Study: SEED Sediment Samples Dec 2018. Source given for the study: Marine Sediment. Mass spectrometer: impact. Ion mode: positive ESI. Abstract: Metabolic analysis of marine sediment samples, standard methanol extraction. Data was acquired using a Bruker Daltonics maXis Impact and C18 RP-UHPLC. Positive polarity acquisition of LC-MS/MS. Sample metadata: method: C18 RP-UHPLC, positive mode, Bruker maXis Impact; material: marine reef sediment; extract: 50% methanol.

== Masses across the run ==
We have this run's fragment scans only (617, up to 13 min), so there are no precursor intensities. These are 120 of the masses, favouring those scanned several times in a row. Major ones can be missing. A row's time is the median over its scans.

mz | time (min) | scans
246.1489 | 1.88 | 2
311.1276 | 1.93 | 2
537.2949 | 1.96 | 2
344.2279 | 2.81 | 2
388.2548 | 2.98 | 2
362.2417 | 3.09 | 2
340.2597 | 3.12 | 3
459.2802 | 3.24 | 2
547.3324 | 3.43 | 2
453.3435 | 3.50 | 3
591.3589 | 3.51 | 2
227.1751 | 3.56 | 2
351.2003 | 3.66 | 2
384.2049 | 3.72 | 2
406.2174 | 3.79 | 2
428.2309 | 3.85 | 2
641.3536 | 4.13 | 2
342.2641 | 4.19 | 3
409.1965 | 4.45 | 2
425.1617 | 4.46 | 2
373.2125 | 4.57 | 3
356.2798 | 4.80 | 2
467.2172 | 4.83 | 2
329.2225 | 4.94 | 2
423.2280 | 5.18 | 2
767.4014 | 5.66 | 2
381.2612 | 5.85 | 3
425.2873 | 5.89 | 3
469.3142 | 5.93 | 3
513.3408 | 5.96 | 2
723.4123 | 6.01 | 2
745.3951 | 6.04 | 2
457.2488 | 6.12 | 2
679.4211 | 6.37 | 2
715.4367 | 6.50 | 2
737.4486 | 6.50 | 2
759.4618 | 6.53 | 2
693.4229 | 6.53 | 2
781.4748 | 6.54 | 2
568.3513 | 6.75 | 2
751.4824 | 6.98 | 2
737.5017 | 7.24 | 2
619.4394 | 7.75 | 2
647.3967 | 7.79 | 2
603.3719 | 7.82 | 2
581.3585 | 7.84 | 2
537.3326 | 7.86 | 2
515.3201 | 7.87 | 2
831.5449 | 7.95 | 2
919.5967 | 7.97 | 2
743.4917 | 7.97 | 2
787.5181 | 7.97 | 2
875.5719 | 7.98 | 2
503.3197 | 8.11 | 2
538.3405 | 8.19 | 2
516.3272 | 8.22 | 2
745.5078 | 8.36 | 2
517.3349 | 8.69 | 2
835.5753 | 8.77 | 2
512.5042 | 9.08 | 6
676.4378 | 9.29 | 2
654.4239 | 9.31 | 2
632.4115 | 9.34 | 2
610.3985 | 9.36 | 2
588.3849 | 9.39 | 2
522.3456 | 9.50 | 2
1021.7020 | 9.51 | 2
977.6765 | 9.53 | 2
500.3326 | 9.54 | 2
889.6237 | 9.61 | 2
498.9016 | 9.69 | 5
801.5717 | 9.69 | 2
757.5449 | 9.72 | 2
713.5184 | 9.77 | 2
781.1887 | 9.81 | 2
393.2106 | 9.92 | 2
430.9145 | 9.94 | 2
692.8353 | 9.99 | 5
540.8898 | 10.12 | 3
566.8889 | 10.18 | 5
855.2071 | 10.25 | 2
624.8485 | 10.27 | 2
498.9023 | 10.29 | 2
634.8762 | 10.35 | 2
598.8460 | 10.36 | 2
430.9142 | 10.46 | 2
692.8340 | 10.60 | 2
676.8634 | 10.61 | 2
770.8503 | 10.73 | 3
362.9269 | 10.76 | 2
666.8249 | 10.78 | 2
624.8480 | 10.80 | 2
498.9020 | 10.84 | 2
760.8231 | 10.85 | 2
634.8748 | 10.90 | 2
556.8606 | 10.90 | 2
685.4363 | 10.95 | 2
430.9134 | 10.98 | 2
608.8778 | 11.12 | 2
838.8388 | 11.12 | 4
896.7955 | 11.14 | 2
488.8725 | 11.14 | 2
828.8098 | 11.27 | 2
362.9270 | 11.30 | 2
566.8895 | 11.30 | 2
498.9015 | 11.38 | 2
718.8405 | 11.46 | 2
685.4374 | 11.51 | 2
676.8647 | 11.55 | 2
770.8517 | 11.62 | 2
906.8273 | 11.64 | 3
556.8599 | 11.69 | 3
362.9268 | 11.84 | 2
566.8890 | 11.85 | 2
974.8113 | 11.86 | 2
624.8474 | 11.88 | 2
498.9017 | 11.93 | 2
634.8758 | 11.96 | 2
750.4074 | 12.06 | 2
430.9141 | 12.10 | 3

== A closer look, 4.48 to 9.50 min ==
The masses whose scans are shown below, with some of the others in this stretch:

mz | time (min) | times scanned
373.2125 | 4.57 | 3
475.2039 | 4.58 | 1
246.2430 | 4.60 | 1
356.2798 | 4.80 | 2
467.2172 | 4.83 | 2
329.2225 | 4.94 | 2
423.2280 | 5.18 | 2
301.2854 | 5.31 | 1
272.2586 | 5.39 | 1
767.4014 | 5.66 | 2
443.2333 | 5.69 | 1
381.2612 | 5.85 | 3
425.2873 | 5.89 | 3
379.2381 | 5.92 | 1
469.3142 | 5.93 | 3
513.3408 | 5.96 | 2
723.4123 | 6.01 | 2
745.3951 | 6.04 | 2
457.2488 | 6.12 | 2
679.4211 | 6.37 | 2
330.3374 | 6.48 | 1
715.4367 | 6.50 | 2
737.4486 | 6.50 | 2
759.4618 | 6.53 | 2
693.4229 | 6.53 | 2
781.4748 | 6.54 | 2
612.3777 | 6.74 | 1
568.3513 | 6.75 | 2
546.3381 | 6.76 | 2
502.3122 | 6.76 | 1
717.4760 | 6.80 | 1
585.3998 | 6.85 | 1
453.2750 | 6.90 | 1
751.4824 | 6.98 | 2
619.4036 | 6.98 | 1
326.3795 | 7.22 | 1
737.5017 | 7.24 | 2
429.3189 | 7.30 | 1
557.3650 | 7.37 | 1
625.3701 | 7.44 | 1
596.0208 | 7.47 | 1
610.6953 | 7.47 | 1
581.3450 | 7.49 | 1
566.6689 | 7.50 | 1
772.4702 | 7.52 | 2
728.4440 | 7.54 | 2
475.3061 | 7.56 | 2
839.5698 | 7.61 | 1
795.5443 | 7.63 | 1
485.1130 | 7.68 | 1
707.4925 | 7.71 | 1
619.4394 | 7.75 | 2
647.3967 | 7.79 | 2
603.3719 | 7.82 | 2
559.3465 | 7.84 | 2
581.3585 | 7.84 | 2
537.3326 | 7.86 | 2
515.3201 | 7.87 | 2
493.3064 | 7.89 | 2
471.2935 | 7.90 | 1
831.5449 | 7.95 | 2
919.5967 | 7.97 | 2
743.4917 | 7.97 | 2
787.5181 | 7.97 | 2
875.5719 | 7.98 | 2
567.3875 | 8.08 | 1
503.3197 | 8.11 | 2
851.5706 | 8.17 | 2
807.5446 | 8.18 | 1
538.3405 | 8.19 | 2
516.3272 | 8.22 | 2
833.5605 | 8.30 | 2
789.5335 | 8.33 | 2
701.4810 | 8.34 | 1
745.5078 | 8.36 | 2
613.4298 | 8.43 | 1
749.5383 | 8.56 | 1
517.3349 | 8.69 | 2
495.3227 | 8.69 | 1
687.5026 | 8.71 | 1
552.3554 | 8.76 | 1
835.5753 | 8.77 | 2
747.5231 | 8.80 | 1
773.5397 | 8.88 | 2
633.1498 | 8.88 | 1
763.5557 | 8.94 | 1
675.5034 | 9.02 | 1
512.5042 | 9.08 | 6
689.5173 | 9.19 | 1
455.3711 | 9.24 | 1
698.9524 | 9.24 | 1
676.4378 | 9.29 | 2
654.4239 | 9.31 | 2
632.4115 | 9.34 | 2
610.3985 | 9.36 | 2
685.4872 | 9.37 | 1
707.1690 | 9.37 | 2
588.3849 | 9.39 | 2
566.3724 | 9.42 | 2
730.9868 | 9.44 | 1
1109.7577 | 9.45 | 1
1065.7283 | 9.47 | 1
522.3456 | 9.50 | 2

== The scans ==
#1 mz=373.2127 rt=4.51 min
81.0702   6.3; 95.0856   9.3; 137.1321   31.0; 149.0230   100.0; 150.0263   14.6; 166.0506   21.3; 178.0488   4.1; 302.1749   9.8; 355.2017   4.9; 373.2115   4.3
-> Likely formula C21H28N2O4 ([M+H]+, ion C21H29N2O4+). Confidence 0.96. Class: Benzene and substituted derivatives.
Peaks: 81.0702: C6H9+; 95.0856: C7H11+; 137.1321: C10H17+; 149.0230: C8H5O3+; 166.0506: C8H8NO3+; 178.0488: C9H8NO3+; 302.1749: C18H24NO3+ (C3H5NO lost); 355.2017: C21H27N2O3+ (H2O lost); 373.2115: precursor

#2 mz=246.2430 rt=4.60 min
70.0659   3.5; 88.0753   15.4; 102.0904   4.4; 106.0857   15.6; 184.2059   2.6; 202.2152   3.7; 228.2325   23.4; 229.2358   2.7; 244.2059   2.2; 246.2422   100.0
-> Composition C14H32NO2+; not identified further. Confidence 1.00.
Peaks: 184.2059: C12H26N+ (C2H6O2 lost); 228.2325: C14H30NO+ (H2O lost); 246.2422: precursor

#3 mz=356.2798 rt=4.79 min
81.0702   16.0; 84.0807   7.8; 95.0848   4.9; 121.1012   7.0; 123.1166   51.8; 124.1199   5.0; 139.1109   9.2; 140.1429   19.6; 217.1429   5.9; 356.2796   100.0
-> Likely formula C20H37NO4 ([M+H]+, ion C20H38NO4+). Confidence 0.97. Class: Fatty Acyls.
Peaks: 81.0702: C6H9+; 84.0807: C5H10N+; 95.0848: C7H11+; 121.1012: C9H13+; 123.1166: C9H15+; 139.1109: C9H15O+; 140.1429: C9H18N+; 217.1429: C11H21O4+; 356.2796: precursor
Candidates for C20H37NO4 [M+H]+, with the chance of each: COC(=O)CCCCCCCCC(=O)OC1CC(C)(C)NC(C)(C)C1 (in silico), p=20%; none of these, p=80%

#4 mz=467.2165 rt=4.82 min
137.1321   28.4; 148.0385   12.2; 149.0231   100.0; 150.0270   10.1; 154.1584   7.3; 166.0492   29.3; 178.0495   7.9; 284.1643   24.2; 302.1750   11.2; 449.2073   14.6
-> Likely formula C26H30N2O6 ([M+H]+, ion C26H31N2O6+). Confidence 0.93.
Peaks: 137.1321: C10H17+; 148.0385: C8H6NO2+; 149.0231: C8H5O3+; 154.1584: C10H20N+; 166.0492: C8H8NO3+; 178.0495: C9H8NO3+; 284.1643: C18H22NO2+; 302.1750: C18H24NO3+; 449.2073: C26H29N2O5+ (H2O lost)

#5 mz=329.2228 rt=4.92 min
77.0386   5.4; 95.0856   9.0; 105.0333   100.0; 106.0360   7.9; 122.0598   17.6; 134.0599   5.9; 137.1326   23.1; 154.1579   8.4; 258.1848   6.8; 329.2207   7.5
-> Likely formula C20H28N2O2 ([M+H]+, ion C20H29N2O2+). Confidence 0.98. Class: Benzene and substituted derivatives.
Peaks: 77.0386: C6H5+; 95.0856: C7H11+; 105.0333: C7H5O+; 122.0598: C7H8NO+; 134.0599: C8H8NO+; 137.1326: C10H17+; 154.1579: C10H20N+; 258.1848: C17H24NO+ (C3H5NO lost); 329.2207: precursor
Candidates for C20H28N2O2 [M+H]+, with the chance of each: C=CC(=O)NC1CC(C)(C)CC(C)(CNC(=O)c2ccccc2)C1 (in silico), p=17%; none of these, p=83%

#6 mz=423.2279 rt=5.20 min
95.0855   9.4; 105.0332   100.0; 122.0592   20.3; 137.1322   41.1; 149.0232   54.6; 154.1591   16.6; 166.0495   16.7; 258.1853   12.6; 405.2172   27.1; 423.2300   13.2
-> Likely formula C25H30N2O4 ([M+H]+, ion C25H31N2O4+). Confidence 0.98. Class: Benzene and substituted derivatives.
Peaks: 95.0855: C7H11+; 105.0332: C7H5O+; 122.0592: C7H8NO+; 137.1322: C10H17+; 149.0232: C8H5O3+; 154.1591: C10H20N+; 166.0495: C8H8NO3+; 258.1853: C17H24NO+; 405.2172: C25H29N2O3+ (H2O lost); 423.2300: precursor

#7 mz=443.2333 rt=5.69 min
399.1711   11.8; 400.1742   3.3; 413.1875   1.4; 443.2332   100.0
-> Composition C28H31N2O3+; not identified further. Confidence 1.00. Class: Benzopyrans.
Peaks: 399.1711: C25H23N2O3+ (C3H8 lost); 443.2332: precursor

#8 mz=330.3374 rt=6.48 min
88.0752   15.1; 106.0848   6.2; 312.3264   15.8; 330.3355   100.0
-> Composition C20H44NO2+; not identified further. Confidence 1.00.
Peaks: 312.3264: C20H42NO+ (H2O lost); 330.3355: precursor

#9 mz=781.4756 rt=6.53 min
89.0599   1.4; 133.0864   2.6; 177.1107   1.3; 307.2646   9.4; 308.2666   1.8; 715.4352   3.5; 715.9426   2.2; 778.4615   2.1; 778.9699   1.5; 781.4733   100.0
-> Tentative composition C42H69O13+. This scan alone may not settle the call.

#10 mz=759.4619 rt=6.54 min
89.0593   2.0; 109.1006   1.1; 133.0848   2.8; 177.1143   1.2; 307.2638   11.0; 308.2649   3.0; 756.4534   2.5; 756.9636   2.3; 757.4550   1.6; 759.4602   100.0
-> Low-mass fragments fit 109.1006 C8H13+, 89.0593 C4H9O2+. Often a marker: 89.0593 (polyethylene glycol unit); isomers are possible.

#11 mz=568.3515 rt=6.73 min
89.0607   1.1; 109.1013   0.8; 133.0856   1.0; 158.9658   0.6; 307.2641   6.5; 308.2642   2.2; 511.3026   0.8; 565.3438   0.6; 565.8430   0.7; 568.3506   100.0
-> Low-mass fragments fit 133.0856 C6H13O3+, 109.1013 C8H13+. Often a marker: 133.0856 (polyethylene glycol unit); isomers are possible.

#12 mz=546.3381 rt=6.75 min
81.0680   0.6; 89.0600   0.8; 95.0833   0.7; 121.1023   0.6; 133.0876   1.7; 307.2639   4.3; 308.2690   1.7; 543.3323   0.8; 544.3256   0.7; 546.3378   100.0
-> Low-mass fragments fit 89.0600 C4H9O2+. Often a marker: 89.0600 (polyethylene glycol unit); isomers are possible.

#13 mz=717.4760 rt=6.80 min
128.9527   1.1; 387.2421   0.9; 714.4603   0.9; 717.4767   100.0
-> Tentative composition C44H66N2O4P+. This scan alone may not settle the call.

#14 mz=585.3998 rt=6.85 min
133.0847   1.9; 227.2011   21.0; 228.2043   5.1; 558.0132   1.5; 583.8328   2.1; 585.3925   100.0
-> Candidate ion formulas, none certain: C32H57O9+, score 0.22.

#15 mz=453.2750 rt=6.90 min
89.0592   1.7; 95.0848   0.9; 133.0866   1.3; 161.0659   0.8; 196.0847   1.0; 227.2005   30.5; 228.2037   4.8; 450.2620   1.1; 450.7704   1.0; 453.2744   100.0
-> [M+H]+ of C27H36N2O4; best candidate, uncertain: Repaglinide, CCOc1cc(CC(=O)NC(CC(C)C)c2ccccc2N2CCCCC2)ccc1C(=O)O. This scan alone may not settle the call. Confidence 0.56.
Peaks: 227.2005: C14H27O2+; 453.2744: precursor
Candidates for C27H36N2O4 [M+H]+, with the chance of each: Repaglinide, CCOc1cc(CC(=O)NC(CC(C)C)c2ccccc2N2CCCCC2)ccc1C(=O)O, p=56%; none of these, p=44%

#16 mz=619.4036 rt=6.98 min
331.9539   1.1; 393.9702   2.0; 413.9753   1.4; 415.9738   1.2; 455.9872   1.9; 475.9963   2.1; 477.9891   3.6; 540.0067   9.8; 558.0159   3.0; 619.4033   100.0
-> Tentative composition C30H60NaO11+.

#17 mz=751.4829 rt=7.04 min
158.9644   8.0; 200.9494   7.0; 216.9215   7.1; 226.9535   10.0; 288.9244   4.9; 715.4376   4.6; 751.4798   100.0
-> Tentative composition C36H72NaO14+. This scan alone may not settle the call.

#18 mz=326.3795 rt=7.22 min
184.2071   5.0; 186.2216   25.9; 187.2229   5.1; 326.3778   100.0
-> Didecyl-dimethylammonium, CCCCCCCCCC[N+](C)(C)CCCCCCCCCC or a close isomer (C22H48N, [M]+). Confidence 0.96. Class: Organonitrogen compounds.
Peaks: 186.2216: C12H28N+; 326.3778: precursor

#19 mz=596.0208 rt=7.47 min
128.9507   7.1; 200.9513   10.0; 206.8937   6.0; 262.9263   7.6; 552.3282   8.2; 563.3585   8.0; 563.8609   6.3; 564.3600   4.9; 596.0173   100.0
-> Likely inorganic or metal-containing ion. Confidence 0.65.

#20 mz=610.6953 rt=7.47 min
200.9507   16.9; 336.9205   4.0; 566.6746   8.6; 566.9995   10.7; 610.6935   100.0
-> Likely inorganic or metal-containing ion. Confidence 0.65.

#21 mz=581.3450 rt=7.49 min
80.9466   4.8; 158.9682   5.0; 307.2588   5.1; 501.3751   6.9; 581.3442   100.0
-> Tentative composition C33H50NaO7+. This scan alone may not settle the call.

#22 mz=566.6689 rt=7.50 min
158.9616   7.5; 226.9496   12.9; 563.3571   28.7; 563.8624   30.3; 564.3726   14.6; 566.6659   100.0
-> Likely inorganic or metal-containing ion. This scan alone may not settle the call. Confidence 0.78.

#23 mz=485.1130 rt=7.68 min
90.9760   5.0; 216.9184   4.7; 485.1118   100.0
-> Tentative composition C23H21F3N2NaO3S+. This ion alone may not settle the call. Confidence 0.86.

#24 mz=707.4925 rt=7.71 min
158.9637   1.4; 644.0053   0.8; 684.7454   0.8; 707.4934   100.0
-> Tentative composition C35H72NaO12+. This ion alone may not settle the call.

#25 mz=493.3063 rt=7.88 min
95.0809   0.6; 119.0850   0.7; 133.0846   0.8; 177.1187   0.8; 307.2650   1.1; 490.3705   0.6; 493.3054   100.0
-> Tentative composition C30H41N2O4+. This scan alone may not settle the call.

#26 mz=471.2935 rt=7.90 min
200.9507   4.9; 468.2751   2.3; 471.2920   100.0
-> Tentative composition C25H43O8+. This scan alone may not settle the call.

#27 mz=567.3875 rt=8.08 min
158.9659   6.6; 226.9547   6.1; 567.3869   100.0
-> Tentative composition C30H56NaO8+. This scan alone may not settle the call.

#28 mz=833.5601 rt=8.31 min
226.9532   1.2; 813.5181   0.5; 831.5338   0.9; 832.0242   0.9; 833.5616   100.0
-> Tentative composition C42H82NaO14+. This ion alone may not settle the call.

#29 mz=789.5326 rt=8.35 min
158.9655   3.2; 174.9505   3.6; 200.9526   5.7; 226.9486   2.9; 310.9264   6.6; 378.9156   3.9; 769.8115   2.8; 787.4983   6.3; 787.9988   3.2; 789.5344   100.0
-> Tentative composition C40H78NaO13+. This ion alone may not settle the call.

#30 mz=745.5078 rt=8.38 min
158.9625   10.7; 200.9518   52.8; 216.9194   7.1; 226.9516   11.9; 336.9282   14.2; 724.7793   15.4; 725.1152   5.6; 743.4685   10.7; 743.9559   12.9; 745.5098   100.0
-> Tentative composition C38H74NaO12+. This ion alone may not settle the call.

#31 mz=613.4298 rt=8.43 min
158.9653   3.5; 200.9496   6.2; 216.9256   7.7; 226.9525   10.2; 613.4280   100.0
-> Tentative composition C32H62NaO9+. This ion alone may not settle the call.

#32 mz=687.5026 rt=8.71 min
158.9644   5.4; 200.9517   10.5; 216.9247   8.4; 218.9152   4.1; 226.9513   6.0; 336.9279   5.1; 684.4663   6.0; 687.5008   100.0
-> Likely inorganic or metal-containing ion. Confidence 0.80.

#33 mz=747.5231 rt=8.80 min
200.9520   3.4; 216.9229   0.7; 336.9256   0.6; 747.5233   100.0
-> Tentative composition C38H76NaO12+. This scan alone may not settle the call. Confidence 0.70.
Candidates for C38H76O12 [M+Na]+, with the chance of each: CCCCCCCCCCCCCCCCCC(=O)OCCOCCOCCOCCOCCOCCOCCOCCOCCOCCO, p=26%; none of these, p=74%

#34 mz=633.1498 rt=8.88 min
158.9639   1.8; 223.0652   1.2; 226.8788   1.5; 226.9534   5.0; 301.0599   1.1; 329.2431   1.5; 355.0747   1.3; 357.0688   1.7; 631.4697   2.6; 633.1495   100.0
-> Tentative composition C33H31Cl2N4O3S+. This scan alone may not settle the call. Confidence 0.69.
Peaks: 158.9639: C6H3Cl2N+•; 633.1495: precursor
Candidates for C33H30Cl2N4O3S [M+H]+, with the chance of each: Cc1cc(C)c(C2C(C#N)=C(N)N(c3ccc(Cl)c([N+](=O)[O-])c3)C3=C2C(=O)CC(C)(C)C3)cc1CSc1ccc(Cl)cc1, p=8%; Cc1cc(CSc2ccc(Cl)cc2)c(C)c(C2C(C#N)=C(N)N(c3cc([N+](=O)[O-])ccc3Cl)C3=C2C(=O)CC(C)(C)C3)c1, p=4%; Cc1cc(C)c(C2C(C#N)=C(N)N(c3cc([N+](=O)[O-])ccc3Cl)C3=C2C(=O)CC(C)(C)C3)cc1CSc1ccc(Cl)cc1, p=4%; Cc1cc(C)c(C2C(C#N)=C(N)N(c3ccc(Cl)cc3[N+](=O)[O-])C3=C2C(=O)CC(C)(C)C3)cc1CSc1ccc(Cl)cc1, p=3%; Cc1cc(CSc2ccc(Cl)cc2)c(C)c(C2C(C#N)=C(N)N(c3ccc(Cl)c([N+](=O)[O-])c3)C3=C2C(=O)CC(C)(C)C3)c1, p=3%; none of these, p=78%

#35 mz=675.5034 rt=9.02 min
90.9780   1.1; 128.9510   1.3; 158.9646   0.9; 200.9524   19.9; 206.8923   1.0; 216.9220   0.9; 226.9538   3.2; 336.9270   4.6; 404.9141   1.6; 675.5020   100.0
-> Likely inorganic or metal-containing ion. Confidence 0.80.

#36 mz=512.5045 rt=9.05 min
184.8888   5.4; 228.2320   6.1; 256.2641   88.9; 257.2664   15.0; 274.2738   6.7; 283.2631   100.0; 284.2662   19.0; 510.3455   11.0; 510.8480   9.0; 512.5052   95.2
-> Composition C32H66NO3+; not identified further. Confidence 0.94. Class: Fatty Acyls.
Peaks: 228.2320: C14H30NO+; 256.2641: C16H34NO+; 274.2738: C16H36NO2+; 283.2631: C18H35O2+; 512.5052: precursor

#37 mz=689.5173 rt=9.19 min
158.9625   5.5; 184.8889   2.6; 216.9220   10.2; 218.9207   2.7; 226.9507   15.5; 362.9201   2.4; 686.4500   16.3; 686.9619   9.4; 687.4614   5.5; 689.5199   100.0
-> Likely inorganic or metal-containing ion. Confidence 0.80.

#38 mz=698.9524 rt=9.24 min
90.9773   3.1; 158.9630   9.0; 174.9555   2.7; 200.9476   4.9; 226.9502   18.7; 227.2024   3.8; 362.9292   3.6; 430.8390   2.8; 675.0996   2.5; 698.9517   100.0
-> Likely inorganic or metal-containing ion. Confidence 0.80.

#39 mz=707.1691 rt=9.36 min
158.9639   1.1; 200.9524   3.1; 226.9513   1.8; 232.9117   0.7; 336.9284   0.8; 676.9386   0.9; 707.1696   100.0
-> Likely siloxane background ion. This scan alone may not settle the call. Confidence 0.93.

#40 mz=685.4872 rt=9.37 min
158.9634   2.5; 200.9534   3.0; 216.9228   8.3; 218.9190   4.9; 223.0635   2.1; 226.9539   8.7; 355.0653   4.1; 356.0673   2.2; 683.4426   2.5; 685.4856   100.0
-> Likely siloxane background ion. This scan alone may not settle the call. Confidence 0.92.

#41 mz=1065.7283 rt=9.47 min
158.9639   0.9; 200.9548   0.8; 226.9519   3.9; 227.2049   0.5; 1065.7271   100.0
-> Tentative composition C56H105O18+. This ion alone may not settle the call.

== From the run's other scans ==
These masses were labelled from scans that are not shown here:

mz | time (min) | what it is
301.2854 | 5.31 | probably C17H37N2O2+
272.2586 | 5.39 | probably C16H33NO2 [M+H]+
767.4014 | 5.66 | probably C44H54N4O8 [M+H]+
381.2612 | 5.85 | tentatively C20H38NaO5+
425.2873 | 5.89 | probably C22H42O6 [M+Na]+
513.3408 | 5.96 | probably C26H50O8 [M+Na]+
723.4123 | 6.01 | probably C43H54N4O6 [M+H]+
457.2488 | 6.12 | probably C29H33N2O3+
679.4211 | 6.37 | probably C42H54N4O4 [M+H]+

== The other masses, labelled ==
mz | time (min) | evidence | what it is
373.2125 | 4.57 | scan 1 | probably C21H28N2O4 [M+H]+
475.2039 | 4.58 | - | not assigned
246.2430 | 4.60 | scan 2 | C14H32NO2+
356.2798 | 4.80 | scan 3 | probably C20H37NO4 [M+H]+
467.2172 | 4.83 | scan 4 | probably C26H30N2O6 [M+H]+
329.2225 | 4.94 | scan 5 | probably C20H28N2O2 [M+H]+
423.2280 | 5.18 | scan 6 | probably C25H30N2O4 [M+H]+
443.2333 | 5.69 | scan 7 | C28H31N2O3+
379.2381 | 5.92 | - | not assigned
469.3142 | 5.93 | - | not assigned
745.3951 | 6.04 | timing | probably [M+Na]+ of the molecule that gives 723.4123 (C43H54N4O6)
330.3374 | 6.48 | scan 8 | C20H44NO2+
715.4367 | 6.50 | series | likely a PEG-type polymer or detergent, one of a series with steps of C2H4O
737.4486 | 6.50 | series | likely a PEG-type polymer or detergent, one of a series with steps of C2H4O
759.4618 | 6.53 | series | likely a PEG-type polymer or detergent, one of a series with steps of C2H4O
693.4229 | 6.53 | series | likely a PEG-type polymer or detergent, one of a series with steps of C2H4O
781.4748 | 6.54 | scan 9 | tentatively C42H69O13+, in a PEG-type series, so probably a contaminant
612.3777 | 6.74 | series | likely a PEG-type polymer or detergent, one of a series with steps of C2H4O
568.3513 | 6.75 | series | likely a PEG-type polymer or detergent, one of a series with steps of C2H4O
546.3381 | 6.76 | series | likely a PEG-type polymer or detergent, one of a series with steps of C2H4O
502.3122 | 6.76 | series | likely a PEG-type polymer or detergent, one of a series with steps of C2H4O
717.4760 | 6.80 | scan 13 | tentatively C44H66N2O4P+
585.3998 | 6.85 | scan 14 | not assigned
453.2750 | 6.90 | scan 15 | tentatively Repaglinide, C27H36N2O4 [M+H]+
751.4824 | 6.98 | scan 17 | tentatively C36H72NaO14+, in a PEG-type series, so probably a contaminant
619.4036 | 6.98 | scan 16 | tentatively C30H60NaO11+, in a PEG-type series, so probably a contaminant
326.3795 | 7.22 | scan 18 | Didecyl-dimethylammonium or an isomer, C22H48N [M]+, usually a lab contaminant
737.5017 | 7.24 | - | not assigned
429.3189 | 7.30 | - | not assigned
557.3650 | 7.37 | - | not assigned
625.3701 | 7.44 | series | likely a PEG-type polymer or detergent, one of a series with steps of C2H4O
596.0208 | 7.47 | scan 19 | probably an inorganic or metal-containing ion, in a PEG-type series, so probably a contaminant
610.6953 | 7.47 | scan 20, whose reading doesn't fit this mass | likely a PEG-type polymer or detergent, one of a series with steps of C2H4O
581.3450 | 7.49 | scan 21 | tentatively C33H50NaO7+, in a PEG-type series, so probably a contaminant
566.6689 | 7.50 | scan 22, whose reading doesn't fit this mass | likely a PEG-type polymer or detergent, one of a series with steps of C2H4O
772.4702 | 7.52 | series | likely a PEG-type polymer or detergent, one of a series with steps of C2H4O
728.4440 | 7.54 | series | likely a PEG-type polymer or detergent, one of a series with steps of C2H4O
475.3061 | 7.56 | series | likely a PEG-type polymer or detergent, one of a series with steps of C2H4O
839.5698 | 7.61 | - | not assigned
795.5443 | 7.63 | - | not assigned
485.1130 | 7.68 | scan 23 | tentatively C23H21F3N2NaO3S+
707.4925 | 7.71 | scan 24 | tentatively C35H72NaO12+
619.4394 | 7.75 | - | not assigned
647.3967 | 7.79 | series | likely a PEG-type polymer or detergent, one of a series with steps of C2H4O
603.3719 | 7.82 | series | likely a PEG-type polymer or detergent, one of a series with steps of C2H4O
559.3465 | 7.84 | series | likely a PEG-type polymer or detergent, one of a series with steps of C2H4O
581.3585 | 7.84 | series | likely a PEG-type polymer or detergent, one of a series with steps of C2H4O
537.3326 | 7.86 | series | likely a PEG-type polymer or detergent, one of a series with steps of C2H4O
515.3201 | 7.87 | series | likely a PEG-type polymer or detergent, one of a series with steps of C2H4O
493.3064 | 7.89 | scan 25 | tentatively C30H41N2O4+
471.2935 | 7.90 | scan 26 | tentatively C25H43O8+, in a PEG-type series, so probably a contaminant
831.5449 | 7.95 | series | likely a PEG-type polymer or detergent, one of a series with steps of C2H4O
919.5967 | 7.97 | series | likely a PEG-type polymer or detergent, one of a series with steps of C2H4O
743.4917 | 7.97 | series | likely a PEG-type polymer or detergent, one of a series with steps of C2H4O
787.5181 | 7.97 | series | likely a PEG-type polymer or detergent, one of a series with steps of C2H4O
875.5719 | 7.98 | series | likely a PEG-type polymer or detergent, one of a series with steps of C2H4O
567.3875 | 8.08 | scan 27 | tentatively C30H56NaO8+
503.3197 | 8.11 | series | likely a PEG-type polymer or detergent, one of a series with steps of C2H4O
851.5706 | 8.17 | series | likely a PEG-type polymer or detergent, one of a series with steps of C2H4O
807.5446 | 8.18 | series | likely a PEG-type polymer or detergent, one of a series with steps of C2H4O
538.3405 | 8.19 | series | likely a PEG-type polymer or detergent, one of a series with steps of C2H4O
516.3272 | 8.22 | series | likely a PEG-type polymer or detergent, one of a series with steps of C2H4O
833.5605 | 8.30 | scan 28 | tentatively C42H82NaO14+, in a PEG-type series, so probably a contaminant
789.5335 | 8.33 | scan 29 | tentatively C40H78NaO13+, in a PEG-type series, so probably a contaminant
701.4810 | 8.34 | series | likely a PEG-type polymer or detergent, one of a series with steps of C2H4O
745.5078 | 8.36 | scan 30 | tentatively C38H74NaO12+, in a PEG-type series, so probably a contaminant
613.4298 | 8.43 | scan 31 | tentatively C32H62NaO9+
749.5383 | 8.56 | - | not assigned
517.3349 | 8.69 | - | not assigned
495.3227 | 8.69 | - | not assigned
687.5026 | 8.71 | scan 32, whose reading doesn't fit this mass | not assigned
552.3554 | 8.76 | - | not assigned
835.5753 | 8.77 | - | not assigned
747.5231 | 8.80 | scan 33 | tentatively C38H76NaO12+
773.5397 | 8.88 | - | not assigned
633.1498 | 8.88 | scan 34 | tentatively C33H31Cl2N4O3S+
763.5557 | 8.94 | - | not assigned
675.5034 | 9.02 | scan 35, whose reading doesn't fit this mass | not assigned
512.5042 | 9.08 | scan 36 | C32H66NO3+
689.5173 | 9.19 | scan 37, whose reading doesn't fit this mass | not assigned
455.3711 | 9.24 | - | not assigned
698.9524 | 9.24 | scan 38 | probably an inorganic or metal-containing ion
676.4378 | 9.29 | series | likely a PEG-type polymer or detergent, one of a series with steps of C2H4O
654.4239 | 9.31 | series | likely a PEG-type polymer or detergent, one of a series with steps of C2H4O
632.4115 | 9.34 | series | likely a PEG-type polymer or detergent, one of a series with steps of C2H4O
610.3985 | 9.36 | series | likely a PEG-type polymer or detergent, one of a series with steps of C2H4O
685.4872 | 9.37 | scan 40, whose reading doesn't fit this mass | not assigned
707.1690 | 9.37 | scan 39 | probably a siloxane background ion
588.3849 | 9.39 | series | likely a PEG-type polymer or detergent, one of a series with steps of C2H4O
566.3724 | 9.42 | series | likely a PEG-type polymer or detergent, one of a series with steps of C2H4O
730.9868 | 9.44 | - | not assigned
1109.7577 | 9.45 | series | likely a PEG-type polymer or detergent, one of a series with steps of C2H4O
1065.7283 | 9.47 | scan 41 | tentatively C56H105O18+, in a PEG-type series, so probably a contaminant
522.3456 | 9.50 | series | likely a PEG-type polymer or detergent, one of a series with steps of C2H4O

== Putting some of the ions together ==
- At 6.01 min, 2 masses probably come from one molecule, C43H54N4O6: 723.4123 [M+H]+ and 745.3951 [M+Na]+.